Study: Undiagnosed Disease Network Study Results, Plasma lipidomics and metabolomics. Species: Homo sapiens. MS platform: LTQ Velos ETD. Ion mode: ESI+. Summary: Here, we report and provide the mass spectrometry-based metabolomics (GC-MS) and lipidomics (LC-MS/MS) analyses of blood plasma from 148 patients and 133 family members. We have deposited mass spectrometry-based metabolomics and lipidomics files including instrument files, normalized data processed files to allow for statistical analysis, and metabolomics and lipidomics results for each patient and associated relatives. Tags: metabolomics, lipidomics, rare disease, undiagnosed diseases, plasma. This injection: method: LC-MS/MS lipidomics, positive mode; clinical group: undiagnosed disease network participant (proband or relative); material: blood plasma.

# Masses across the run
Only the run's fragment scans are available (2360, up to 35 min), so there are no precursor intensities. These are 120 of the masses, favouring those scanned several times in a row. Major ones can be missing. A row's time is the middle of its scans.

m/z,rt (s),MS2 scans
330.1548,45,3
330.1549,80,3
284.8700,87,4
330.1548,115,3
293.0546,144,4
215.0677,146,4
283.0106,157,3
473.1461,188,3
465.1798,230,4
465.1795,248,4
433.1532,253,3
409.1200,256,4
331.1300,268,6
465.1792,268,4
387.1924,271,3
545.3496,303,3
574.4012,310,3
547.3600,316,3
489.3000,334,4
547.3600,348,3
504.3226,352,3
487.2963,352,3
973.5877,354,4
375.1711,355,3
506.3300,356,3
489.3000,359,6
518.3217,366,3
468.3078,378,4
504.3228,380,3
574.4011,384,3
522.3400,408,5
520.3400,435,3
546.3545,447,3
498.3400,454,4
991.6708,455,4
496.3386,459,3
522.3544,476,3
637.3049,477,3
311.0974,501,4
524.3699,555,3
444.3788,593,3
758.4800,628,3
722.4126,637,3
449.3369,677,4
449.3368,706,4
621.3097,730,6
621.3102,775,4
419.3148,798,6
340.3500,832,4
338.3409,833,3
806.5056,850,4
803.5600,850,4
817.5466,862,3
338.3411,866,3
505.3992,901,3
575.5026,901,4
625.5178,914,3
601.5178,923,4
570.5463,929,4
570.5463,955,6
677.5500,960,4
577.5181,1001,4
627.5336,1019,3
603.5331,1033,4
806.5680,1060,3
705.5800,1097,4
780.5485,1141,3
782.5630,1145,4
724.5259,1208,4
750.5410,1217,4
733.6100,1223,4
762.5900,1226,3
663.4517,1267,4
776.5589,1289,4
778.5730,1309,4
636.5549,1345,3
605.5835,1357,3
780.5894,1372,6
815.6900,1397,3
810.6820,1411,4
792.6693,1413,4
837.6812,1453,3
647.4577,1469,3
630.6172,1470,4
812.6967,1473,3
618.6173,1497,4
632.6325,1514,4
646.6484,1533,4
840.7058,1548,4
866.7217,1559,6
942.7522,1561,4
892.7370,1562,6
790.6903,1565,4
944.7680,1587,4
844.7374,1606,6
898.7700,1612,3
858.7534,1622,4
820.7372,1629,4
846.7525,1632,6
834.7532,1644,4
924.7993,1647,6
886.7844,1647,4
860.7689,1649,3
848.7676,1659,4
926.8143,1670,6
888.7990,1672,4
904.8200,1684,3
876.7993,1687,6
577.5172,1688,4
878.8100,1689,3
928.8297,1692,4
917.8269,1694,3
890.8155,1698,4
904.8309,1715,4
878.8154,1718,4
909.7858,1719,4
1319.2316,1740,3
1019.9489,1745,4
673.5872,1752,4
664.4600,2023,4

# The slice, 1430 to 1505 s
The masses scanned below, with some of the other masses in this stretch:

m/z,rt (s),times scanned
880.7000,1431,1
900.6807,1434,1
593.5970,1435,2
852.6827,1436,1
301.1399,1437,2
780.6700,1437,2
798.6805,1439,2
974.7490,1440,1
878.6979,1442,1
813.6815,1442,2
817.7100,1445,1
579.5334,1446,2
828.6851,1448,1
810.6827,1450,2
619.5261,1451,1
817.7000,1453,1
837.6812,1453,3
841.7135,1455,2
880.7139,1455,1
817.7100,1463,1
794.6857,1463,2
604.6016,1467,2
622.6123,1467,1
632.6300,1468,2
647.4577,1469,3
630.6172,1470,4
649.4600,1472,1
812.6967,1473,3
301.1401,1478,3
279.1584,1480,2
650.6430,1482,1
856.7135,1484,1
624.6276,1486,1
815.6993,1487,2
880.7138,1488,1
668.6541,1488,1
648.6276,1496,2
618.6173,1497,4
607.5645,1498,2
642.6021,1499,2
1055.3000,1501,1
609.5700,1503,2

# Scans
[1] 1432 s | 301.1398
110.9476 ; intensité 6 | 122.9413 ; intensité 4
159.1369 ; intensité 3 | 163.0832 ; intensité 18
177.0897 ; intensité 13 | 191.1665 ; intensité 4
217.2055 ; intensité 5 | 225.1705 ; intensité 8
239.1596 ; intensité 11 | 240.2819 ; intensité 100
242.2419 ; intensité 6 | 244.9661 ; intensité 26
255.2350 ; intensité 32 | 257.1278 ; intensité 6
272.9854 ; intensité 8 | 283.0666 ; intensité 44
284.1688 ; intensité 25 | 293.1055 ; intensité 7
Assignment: Tentative composition C16H22NaO4+. This ion alone may not settle the call.

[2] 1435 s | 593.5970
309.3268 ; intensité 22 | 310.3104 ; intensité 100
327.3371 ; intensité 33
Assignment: Likely CCCCCCCCCCCCCCCCCC(=O)NCCNC(=O)CCCCCCCCCCCCCCCCC or a close isomer (C38H76N2O2, [M+H]+). Likely class: Fatty Acyls.
Fragment ions: 327.3371 C20H43N2O+; 310.3104 C20H40NO+; 309.3268 C20H41N2+

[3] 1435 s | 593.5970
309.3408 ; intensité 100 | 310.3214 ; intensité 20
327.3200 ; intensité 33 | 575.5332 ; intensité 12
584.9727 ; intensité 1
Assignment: The ion is C38H77N2O2+. This scan alone may not settle the call.

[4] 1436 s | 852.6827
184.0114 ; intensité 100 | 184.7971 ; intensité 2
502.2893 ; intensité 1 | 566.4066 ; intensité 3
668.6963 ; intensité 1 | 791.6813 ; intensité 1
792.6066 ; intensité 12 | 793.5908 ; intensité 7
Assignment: Tentative composition C50H95NO7P+. This scan alone may not settle the call.

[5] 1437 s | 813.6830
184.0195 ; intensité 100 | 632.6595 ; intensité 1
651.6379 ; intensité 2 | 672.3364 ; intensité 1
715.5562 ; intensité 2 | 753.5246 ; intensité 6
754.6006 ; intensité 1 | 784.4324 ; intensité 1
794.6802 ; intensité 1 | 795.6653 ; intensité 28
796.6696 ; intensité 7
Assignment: Tentative composition C47H94N2O6P+. This scan alone may not settle the call.

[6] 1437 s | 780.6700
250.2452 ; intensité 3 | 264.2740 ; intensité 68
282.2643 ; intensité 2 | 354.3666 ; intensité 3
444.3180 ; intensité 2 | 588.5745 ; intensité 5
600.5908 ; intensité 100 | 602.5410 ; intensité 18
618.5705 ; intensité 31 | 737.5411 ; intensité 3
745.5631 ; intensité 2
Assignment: The ion is C47H90NO7+. This scan alone may not settle the call.

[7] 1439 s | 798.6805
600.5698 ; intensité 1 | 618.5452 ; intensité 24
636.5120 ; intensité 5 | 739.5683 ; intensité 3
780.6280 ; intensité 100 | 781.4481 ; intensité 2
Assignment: The ion is C47H92NO8+. This scan alone may not settle the call. Some main peaks are unassigned, so the spectrum may be mixed.

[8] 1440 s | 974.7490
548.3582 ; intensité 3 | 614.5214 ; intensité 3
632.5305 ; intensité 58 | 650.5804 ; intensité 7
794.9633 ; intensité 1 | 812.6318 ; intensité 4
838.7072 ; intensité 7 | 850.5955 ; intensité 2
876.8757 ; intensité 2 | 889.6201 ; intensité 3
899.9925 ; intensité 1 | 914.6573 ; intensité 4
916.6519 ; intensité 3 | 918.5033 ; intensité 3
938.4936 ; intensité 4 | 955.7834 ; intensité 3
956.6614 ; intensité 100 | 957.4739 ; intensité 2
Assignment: Tentative composition C54H104NO13+. This scan alone may not settle the call. Some main peaks are unassigned, so the spectrum may be mixed.

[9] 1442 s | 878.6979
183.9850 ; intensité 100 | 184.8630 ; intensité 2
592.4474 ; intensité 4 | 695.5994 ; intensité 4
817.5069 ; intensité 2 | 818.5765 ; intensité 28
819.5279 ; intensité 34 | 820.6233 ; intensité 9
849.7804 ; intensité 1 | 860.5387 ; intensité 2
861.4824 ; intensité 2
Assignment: Tentative composition C52H97NO7P+. This scan alone may not settle the call. Some main peaks are unassigned, so the spectrum may be mixed.

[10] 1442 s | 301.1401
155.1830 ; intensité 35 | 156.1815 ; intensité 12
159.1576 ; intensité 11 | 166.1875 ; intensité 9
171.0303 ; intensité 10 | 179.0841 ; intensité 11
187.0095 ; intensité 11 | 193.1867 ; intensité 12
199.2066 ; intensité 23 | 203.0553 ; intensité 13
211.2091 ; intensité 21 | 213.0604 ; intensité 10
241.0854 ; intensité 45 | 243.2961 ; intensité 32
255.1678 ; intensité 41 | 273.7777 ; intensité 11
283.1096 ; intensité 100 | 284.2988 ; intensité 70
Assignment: The ion is C16H22NaO4+. This ion alone may not settle the call.

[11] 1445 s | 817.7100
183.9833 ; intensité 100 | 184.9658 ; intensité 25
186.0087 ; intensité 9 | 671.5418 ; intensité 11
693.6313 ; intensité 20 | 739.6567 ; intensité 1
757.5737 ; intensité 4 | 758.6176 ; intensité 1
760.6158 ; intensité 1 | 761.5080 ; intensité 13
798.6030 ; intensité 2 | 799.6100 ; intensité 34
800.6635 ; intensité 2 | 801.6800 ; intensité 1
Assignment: Tentative composition C47H98N2O6P+. This scan alone may not settle the call. Some main peaks are unassigned, so the spectrum may be mixed.

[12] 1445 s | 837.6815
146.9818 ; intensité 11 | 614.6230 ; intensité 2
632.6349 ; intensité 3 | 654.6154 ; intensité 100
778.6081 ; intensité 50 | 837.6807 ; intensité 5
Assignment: Likely the lipid SM 42:1;O2 (C47H95N2O6P, [M+Na]+).
Fragment ions: 837.6807 precursor; 778.6081 C44H86NNaO6P+ loss of C3H9N; 654.6154 C42H81NNaO2+; 146.9818 C2H5NaO4P+

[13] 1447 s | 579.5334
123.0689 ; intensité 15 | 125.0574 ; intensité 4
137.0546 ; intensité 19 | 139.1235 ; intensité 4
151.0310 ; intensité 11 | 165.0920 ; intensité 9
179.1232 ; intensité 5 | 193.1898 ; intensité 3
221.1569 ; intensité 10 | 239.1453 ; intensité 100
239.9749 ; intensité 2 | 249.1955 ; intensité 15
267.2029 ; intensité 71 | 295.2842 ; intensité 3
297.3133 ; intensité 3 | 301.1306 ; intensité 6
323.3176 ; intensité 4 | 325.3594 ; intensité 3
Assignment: The ion is C37H71O4+. This scan alone may not settle the call.

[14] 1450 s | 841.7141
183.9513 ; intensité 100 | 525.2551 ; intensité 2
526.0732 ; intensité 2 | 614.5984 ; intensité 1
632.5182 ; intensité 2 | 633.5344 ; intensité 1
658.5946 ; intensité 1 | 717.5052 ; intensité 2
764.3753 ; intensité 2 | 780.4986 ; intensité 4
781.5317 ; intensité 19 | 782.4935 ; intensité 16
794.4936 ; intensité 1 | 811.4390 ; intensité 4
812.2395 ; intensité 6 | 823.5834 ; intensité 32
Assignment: The ion is C49H98N2O6P+. This scan alone may not settle the call. Some main peaks are unassigned, so the spectrum may be mixed.

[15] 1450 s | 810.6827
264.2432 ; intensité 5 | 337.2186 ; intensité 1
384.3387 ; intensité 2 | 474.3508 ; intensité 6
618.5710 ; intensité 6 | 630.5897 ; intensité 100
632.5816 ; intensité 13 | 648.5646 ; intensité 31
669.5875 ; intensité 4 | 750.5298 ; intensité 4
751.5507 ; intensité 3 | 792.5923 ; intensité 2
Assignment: The ion is C48H92NO8+. This scan alone may not settle the call.

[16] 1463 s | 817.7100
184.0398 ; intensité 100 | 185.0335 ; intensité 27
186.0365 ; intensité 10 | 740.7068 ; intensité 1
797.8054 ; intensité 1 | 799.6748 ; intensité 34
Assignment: Tentative composition C47H98N2O6P+. This scan alone may not settle the call.

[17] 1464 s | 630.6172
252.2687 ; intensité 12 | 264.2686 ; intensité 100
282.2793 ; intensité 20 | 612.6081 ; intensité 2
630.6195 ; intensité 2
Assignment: A weak lead: Cer 42:2;O2, C42H81NO3, [M+H-H2O]+.
Fragment ions: 630.6195 precursor; 282.2793 C18H36NO+; 264.2686 C18H34N+; 252.2687 C17H34N+

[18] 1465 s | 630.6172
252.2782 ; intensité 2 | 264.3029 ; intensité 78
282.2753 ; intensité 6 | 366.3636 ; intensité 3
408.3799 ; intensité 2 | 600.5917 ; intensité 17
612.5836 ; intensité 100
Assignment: Likely the lipid Cer 42:2;O2 (C42H81NO3, [M+H-H2O]+). This scan alone may not settle the call.
Fragment ions: 612.5836 C42H76O2+•

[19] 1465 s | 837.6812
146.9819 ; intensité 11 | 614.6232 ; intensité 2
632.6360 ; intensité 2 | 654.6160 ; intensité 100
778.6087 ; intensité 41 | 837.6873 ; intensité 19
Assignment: Likely the lipid SM 42:1;O2 (C47H95N2O6P, [M+Na]+).
Fragment ions: 837.6873 precursor; 778.6087 C44H86NNaO6P+ loss of C3H9N; 146.9819 C2H5NaO4P+

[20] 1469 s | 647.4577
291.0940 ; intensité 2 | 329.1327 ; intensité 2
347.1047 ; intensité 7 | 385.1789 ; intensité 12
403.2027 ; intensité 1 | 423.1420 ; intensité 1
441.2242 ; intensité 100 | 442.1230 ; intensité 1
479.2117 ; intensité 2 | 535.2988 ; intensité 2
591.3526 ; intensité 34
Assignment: The ion is C42H64O3P+. This scan alone may not settle the call.

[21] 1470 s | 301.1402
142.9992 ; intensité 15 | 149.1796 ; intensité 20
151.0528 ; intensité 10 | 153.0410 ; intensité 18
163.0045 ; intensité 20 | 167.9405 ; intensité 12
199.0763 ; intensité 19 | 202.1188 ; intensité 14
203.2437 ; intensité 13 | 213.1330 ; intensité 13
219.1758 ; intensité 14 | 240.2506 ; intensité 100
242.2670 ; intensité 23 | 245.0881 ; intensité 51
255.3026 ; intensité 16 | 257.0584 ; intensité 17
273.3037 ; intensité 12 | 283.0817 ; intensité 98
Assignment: The ion is C16H22NaO4+. This ion alone may not settle the call.

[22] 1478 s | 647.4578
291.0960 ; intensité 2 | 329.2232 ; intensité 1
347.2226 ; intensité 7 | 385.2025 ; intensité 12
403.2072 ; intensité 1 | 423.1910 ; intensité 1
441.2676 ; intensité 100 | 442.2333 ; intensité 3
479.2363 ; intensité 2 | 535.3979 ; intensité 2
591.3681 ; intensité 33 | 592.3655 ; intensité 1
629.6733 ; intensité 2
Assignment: Tentative composition C42H64O3P+. This scan alone may not settle the call. Some main peaks are unassigned, so the spectrum may be mixed.

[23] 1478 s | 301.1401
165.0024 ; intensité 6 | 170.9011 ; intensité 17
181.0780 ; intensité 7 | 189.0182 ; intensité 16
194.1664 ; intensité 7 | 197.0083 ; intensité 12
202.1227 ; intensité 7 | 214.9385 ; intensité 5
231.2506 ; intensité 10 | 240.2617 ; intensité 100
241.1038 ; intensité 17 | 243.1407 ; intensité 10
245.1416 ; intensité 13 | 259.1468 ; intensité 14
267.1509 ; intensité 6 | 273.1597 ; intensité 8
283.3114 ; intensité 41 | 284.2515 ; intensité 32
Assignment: Tentative composition C16H22NaO4+.

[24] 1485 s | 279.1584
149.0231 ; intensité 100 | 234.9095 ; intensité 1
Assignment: Likely formula C16H22O4 ([M+H]+, ion C16H23O4+). Likely class: Benzene and substituted derivatives. This scan alone may not settle the call.
Fragment ions: 149.0231 C8H5O3+
Structure candidates for C16H22O4 [M+H]+, most likely first: Dibutyl phthalate, CCCCOC(=O)c1ccccc1C(=O)OCCCC: 0.25; Diisobutyl phthalate, CC(C)COC(=O)c1ccccc1C(=O)OCC(C)C: 0.06; Octyl hydrogen phthalate, CCCCCCCCOC(=O)c1ccccc1C(=O)O: 0.05; other: 0.64

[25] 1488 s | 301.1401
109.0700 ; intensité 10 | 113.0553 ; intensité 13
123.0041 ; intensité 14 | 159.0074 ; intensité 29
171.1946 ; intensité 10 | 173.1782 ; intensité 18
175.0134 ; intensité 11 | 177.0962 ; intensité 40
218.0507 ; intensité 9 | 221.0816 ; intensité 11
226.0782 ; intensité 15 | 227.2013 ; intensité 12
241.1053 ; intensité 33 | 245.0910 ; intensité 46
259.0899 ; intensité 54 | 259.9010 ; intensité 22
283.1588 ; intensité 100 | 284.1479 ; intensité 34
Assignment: The ion is C16H22NaO4+. This ion alone may not settle the call.

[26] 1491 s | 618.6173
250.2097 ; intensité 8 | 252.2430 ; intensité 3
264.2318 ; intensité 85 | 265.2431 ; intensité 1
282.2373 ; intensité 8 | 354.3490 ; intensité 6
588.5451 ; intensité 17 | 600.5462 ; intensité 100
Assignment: The ion is C41H80NO2+. This scan alone may not settle the call. Some main peaks are unassigned, so the spectrum may be mixed.

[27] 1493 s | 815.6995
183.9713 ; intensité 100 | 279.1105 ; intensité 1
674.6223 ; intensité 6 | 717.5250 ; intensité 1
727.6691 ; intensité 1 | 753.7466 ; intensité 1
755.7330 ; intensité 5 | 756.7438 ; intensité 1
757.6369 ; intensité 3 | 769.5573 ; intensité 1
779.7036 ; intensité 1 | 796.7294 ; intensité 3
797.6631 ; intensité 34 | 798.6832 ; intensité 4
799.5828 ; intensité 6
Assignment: Tentative composition C47H96N2O6P+. This scan alone may not settle the call. Some main peaks are unassigned, so the spectrum may be mixed.

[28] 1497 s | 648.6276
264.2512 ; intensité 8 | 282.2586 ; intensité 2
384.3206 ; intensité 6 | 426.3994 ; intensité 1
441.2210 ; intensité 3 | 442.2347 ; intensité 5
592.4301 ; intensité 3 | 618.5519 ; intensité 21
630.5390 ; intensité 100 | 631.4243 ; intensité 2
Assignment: The ion is C42H82NO3+. This scan alone may not settle the call.

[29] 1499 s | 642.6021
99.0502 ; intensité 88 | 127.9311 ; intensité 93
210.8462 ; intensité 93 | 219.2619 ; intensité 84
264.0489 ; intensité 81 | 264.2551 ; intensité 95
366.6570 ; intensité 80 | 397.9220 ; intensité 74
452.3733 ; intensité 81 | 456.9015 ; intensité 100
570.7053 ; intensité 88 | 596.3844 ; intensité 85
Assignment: Tentative composition C39H80NO5+.

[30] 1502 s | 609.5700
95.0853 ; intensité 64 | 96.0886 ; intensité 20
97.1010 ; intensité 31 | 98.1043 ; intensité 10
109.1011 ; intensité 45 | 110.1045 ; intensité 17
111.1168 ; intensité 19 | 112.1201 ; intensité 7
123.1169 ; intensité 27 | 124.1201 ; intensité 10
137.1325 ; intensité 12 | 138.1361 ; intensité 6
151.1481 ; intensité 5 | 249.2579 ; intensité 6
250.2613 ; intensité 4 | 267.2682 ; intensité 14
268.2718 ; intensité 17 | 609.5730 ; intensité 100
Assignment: Tentative formulas, best first: C41H73N2O+ 0.34. By mass alone: 151.1481 C11H19+, 137.1325 C10H17+, 123.1169 C9H15+, 111.1168 C8H15+, 109.1011 C8H13+, 97.1010 C7H13+, 95.0853 C7H11+.

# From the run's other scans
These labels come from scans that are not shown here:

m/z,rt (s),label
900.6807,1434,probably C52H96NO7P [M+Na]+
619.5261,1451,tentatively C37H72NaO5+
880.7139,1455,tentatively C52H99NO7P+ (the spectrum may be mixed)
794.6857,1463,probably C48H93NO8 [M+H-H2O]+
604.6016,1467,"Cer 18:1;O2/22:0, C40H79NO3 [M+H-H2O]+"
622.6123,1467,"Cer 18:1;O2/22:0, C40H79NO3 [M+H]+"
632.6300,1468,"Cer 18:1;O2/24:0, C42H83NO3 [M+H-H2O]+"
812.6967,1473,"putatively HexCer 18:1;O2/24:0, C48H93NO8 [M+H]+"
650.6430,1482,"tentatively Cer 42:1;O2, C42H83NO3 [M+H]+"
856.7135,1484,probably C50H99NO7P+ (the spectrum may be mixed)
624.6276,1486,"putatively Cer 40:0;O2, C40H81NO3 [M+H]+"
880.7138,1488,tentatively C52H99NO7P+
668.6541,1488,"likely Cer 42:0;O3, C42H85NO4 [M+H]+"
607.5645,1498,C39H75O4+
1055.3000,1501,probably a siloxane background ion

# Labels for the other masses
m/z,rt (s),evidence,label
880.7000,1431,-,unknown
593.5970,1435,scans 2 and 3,"likely CCCCCCCCCCCCCCCCCC(=O)NCCNC(=O)CCCCCCCCCCCCCCCCC or an isomer, C38H76N2O2 [M+H]+, usually a lab contaminant"
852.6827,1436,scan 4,tentatively C50H95NO7P+
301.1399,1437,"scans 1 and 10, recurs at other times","tentatively C16H22NaO4+ (perhaps background, or a peak's tail)"
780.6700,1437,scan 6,probably C47H90NO7+
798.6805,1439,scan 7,probably C47H92NO8+ (the spectrum may be mixed)
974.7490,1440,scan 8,tentatively C54H104NO13+ (the spectrum may be mixed)
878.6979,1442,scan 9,tentatively C52H97NO7P+ (the spectrum may be mixed)
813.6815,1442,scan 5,tentatively C47H94N2O6P+
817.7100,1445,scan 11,tentatively C47H98N2O6P+ (the spectrum may be mixed)
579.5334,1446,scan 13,probably C37H71O4+
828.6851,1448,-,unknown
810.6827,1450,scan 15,probably C48H92NO8+
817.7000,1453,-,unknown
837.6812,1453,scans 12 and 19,"likely SM 42:1;O2, C47H95N2O6P [M+Na]+"
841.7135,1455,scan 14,probably C49H98N2O6P+ (the spectrum may be mixed)
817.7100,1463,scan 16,tentatively C47H98N2O6P+
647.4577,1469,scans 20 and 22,probably C42H64O3P+
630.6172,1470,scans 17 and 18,"likely Cer 42:2;O2, C42H81NO3 [M+H-H2O]+"
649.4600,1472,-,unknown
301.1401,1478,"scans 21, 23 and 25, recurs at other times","probably C16H22NaO4+ (perhaps background, or a peak's tail)"
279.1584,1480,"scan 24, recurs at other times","probably C16H22O4 [M+H]+ (perhaps background, or a peak's tail)"
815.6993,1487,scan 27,tentatively C47H96N2O6P+ (the spectrum may be mixed)
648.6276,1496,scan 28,probably C42H82NO3+
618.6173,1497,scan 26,probably C41H80NO2+ (the spectrum may be mixed)
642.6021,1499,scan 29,tentatively C39H80NO5+
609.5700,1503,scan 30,unknown